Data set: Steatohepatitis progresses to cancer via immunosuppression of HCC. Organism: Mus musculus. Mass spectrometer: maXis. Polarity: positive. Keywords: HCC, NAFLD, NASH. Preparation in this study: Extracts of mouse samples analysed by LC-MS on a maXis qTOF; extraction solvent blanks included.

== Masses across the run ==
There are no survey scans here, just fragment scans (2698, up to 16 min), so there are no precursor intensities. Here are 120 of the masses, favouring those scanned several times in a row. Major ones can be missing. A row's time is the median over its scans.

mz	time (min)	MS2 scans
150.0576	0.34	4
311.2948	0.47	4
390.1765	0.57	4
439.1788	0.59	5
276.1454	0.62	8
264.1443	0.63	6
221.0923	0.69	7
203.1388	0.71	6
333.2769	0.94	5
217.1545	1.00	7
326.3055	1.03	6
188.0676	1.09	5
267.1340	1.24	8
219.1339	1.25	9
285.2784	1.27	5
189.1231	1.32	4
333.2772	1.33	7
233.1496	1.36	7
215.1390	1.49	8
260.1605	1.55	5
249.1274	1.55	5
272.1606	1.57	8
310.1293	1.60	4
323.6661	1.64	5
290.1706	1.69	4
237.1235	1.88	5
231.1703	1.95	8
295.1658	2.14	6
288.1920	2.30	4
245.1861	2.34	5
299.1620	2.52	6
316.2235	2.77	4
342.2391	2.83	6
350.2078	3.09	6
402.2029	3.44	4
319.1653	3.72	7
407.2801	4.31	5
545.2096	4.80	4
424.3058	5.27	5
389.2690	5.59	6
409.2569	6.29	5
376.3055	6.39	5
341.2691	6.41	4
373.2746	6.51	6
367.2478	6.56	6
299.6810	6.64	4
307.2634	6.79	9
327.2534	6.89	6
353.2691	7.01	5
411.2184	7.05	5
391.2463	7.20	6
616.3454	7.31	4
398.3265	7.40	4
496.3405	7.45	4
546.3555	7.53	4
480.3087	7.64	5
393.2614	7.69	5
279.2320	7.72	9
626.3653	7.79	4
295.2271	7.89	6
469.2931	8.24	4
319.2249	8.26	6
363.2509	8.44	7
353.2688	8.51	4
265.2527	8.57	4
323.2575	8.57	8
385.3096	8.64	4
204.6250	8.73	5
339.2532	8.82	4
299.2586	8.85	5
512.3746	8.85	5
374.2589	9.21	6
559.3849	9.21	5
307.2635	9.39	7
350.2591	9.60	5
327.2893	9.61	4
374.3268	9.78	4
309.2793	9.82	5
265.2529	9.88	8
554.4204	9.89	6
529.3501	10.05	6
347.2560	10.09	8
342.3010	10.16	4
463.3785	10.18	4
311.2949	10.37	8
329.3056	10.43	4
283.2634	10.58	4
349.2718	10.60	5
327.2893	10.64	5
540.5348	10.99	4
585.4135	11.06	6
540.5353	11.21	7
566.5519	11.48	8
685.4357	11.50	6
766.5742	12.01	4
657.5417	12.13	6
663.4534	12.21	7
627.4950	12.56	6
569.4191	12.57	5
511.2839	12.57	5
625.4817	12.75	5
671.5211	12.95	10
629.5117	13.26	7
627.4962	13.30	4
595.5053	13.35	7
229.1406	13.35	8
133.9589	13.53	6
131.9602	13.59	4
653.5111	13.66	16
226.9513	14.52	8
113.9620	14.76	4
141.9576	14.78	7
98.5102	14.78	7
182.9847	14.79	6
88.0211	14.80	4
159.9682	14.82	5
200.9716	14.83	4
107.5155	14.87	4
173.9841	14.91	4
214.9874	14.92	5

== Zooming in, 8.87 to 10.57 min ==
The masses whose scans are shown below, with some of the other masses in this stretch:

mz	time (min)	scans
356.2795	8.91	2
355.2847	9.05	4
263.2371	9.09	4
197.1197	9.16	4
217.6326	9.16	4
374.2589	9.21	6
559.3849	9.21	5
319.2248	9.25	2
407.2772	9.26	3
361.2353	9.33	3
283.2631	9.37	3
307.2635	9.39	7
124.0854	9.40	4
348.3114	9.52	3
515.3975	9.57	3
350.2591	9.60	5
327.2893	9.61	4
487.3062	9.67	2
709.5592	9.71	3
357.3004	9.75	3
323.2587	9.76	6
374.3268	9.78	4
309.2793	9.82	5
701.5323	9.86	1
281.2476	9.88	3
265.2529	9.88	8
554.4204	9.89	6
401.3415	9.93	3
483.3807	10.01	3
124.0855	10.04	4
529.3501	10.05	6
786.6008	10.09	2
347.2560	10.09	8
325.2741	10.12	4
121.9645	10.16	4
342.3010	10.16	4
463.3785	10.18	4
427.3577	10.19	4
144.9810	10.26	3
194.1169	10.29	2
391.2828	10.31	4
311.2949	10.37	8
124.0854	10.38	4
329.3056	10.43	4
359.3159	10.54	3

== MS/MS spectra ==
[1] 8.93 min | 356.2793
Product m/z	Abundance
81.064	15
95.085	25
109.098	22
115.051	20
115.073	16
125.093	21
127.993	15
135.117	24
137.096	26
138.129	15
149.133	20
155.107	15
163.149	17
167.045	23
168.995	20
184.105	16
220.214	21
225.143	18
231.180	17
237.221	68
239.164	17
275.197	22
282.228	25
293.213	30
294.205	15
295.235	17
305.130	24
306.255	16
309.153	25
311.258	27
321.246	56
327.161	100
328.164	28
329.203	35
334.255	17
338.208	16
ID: Tentative composition C20H38NO4+. Much of the strong signal is not assigned to this ion.

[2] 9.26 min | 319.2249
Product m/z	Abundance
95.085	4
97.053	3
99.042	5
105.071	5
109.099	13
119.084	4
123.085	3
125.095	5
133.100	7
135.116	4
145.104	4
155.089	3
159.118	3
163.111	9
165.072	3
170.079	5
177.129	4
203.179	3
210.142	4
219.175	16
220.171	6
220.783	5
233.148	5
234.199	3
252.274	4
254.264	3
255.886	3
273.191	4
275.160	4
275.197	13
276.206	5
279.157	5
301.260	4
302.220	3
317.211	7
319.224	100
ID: By mass alone: 163.111 C11H15O+, 135.116 C10H15+, 133.100 C10H13+, 119.084 C9H11+, 95.085 C7H11+.

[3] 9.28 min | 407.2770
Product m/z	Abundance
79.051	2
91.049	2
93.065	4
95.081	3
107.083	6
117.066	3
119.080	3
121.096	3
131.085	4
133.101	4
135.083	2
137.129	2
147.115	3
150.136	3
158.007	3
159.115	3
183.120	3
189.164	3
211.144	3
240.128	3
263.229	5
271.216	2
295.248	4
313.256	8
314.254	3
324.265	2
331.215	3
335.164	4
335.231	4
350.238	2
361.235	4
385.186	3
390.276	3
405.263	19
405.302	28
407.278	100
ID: Losses from the precursor: C2H6O to 361.235. By mass alone: 133.101 C10H13+, 131.085 C10H11+, 121.096 C4H13N2O2+, 117.066 C4H9N2O2+.

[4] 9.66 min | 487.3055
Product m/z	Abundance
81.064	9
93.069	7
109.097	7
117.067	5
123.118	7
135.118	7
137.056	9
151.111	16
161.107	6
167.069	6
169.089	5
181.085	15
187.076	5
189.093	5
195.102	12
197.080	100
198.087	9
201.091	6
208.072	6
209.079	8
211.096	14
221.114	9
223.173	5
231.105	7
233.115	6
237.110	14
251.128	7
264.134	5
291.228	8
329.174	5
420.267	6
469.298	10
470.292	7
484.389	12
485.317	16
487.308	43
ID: Ion formula C29H43O6+; adduct and structure open.
Peaks: 93.069 C7H9+; 151.111 C10H15O+; 167.069 C9H11O3+; 181.085 C10H13O3+; 197.080 C10H13O4+; 201.091 C13H13O2+; 209.079 C11H13O4+; 211.096 C11H15O4+; 251.128 C14H19O4+; 329.174 C20H25O4+; 487.308 C29H43O6+ precursor

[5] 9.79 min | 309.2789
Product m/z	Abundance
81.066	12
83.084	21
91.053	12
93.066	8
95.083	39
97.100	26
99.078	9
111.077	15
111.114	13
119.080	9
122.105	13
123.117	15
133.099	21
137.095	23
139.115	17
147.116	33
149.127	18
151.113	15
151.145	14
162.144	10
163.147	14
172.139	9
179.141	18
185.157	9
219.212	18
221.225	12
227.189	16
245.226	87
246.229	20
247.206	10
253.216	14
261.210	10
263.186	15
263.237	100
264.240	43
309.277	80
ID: Ion formula C20H37O2+; adduct and structure open.
Peaks: 91.053 C7H7+; 97.100 C7H13+; 137.095 C9H13O+; 147.116 C11H15+; 163.147 C12H19+; 179.141 C12H19O+; 221.225 C16H29+ (C4H8O2 lost); 245.226 C18H29+; 247.206 C17H27O+; 253.216 C16H29O2+ (C4H8 lost); 263.237 C18H31O+ (C2H6O lost); 309.277 C20H37O2+ precursor

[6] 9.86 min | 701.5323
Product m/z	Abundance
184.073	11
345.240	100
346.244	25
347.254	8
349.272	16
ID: No confident match or formula.

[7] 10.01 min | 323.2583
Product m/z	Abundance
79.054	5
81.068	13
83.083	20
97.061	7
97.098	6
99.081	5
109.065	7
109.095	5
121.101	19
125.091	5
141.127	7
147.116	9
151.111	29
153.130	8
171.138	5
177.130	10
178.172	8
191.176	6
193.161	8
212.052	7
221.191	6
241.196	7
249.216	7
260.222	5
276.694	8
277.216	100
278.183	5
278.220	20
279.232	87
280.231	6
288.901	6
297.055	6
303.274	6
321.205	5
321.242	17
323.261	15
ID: Ion formula C20H35O3+; adduct and structure open.
Peaks: 79.054 C6H7+; 109.065 C7H9O+; 121.101 C9H13+; 141.127 C9H17O+; 147.116 C11H15+; 151.111 C10H15O+; 171.138 C10H19O2+; 277.216 C18H29O2+ (C2H6O lost); 279.232 C18H31O2+ (C2H4O lost); 323.261 C20H35O3+ precursor

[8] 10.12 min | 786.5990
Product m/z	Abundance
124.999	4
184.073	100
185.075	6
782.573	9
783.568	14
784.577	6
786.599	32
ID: Ion formula C44H85NO8P+; adduct and structure open. A better scan would help confirm this.
Peaks: 184.073 C5H15NO4P+; 786.599 C44H85NO8P+ precursor

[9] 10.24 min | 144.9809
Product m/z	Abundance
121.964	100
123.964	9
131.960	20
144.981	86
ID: Reads as inorganic or metal-containing ion.

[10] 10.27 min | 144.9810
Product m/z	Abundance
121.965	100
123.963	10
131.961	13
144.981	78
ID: Reads as inorganic or metal-containing ion.

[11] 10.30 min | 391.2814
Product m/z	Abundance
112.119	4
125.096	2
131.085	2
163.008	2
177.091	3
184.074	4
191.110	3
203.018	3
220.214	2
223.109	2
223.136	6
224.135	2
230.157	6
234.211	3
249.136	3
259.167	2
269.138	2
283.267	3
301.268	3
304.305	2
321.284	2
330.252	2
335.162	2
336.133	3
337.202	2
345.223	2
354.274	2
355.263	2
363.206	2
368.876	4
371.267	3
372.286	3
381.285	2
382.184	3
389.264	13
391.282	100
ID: By mass alone: 131.085 C10H11+, 125.096 C8H13O+.

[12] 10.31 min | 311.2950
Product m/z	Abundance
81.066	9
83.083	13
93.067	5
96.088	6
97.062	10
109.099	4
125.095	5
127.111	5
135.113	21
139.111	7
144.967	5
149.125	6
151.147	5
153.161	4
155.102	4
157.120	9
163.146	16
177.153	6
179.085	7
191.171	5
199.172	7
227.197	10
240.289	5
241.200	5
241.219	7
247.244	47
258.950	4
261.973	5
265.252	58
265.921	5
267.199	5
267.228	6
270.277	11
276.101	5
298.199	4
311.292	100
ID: C20H39O2+; most likely C20H38O2 as [M+H]+. No structure assigned.

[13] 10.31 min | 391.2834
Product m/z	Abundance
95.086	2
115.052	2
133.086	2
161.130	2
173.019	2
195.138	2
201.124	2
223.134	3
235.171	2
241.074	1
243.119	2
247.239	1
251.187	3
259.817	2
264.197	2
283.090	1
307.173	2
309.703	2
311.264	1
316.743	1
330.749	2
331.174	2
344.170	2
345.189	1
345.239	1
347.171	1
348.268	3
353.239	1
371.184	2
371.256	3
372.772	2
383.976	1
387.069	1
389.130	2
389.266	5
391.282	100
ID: Tentative composition C24H39O4+. A better scan would help confirm this.

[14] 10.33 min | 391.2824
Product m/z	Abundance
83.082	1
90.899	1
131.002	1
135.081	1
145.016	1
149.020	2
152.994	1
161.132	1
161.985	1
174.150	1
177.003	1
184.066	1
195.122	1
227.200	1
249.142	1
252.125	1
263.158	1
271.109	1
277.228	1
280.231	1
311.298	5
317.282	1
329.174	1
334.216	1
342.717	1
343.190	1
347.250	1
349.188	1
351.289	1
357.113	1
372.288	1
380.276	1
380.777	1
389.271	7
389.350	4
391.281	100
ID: Tentative composition C24H39O4+. A better scan would help confirm this.

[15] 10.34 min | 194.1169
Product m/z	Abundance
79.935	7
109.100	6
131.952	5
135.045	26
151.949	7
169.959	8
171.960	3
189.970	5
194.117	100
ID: Ion formula C11H16NO2+; adduct and structure open. A better scan would help confirm this.

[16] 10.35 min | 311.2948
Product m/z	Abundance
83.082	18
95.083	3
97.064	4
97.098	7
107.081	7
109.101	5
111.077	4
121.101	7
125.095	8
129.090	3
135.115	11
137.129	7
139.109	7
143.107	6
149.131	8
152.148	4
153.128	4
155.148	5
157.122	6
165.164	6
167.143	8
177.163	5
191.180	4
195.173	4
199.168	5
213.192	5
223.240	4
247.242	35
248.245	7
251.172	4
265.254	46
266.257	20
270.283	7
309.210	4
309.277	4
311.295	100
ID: By mass alone: 167.143 C11H19O+, 157.122 C9H17O2+, 129.090 C7H13O2+, 109.101 C8H13+, 107.081 C3H11N2O2+.

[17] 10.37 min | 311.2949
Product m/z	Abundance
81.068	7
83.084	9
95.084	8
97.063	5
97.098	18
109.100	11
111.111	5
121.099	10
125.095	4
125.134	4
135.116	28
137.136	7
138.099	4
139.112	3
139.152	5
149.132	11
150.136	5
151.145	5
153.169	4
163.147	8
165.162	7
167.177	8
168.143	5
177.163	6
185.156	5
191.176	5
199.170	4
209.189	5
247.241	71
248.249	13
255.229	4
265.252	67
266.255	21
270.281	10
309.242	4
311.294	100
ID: Ion formula C20H39O2+; adduct and structure open. A better scan would help confirm this.
Peaks: 83.084 C6H11+; 95.084 C7H11+; 109.100 C8H13+; 135.116 C10H15+; 139.112 C9H15O+; 149.132 C11H17+; 163.147 C12H19+; 209.189 C14H25O+; 247.241 C18H31+; 265.252 C18H33O+ (C2H6O lost); 311.294 C20H39O2+ precursor

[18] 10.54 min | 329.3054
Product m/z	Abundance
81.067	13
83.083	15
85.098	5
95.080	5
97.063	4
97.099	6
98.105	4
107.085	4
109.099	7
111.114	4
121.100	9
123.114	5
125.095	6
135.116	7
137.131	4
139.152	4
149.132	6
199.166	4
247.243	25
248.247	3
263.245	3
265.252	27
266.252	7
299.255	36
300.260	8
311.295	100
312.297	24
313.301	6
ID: Ion formula C20H41O3+; adduct and structure open. A better scan would help confirm this.

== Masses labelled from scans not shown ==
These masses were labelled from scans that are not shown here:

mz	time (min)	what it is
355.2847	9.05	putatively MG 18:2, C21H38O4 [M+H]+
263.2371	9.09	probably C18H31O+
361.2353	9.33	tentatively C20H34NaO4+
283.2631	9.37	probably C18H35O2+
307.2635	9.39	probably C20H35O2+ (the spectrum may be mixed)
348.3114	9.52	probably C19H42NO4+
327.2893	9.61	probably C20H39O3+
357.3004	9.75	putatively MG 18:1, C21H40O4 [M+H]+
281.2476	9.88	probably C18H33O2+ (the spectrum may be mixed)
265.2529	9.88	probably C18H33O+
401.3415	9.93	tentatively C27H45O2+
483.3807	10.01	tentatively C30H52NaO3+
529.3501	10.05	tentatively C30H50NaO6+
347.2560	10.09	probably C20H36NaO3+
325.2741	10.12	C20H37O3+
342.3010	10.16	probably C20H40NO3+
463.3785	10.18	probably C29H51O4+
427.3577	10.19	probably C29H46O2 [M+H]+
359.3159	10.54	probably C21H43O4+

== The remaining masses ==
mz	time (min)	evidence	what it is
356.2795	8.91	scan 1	tentatively C20H38NO4+ (the spectrum may be mixed)
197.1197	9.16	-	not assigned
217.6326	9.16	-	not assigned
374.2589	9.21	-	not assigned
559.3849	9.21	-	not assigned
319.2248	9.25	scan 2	not assigned
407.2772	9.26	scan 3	not assigned
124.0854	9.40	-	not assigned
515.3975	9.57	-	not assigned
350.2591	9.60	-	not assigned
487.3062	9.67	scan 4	C29H43O6+
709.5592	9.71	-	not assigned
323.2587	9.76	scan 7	C20H35O3+
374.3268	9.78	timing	probably [M+NH4]+ of the molecule that gives 357.3004 (putatively MG 18:1)
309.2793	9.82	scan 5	C20H37O2+
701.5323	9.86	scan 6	not assigned
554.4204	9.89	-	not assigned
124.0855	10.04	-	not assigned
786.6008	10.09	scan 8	probably C44H85NO8P+
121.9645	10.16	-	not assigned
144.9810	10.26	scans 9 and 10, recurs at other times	probably an inorganic or metal-containing ion (perhaps background, or a peak's tail)
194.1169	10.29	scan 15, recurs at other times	probably C11H16NO2+ (perhaps background, or a peak's tail)
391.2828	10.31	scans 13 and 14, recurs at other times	tentatively C24H39O4+ (perhaps background, or a peak's tail)
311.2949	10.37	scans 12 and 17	probably C20H38O2 [M+H]+
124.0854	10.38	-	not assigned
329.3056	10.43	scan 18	probably C20H41O3+

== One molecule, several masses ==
- At 9.75 min, 2 masses probably come from one molecule, putatively MG 18:1 (C21H40O4): 357.3004 [M+H]+ and 374.3268 [M+NH4]+.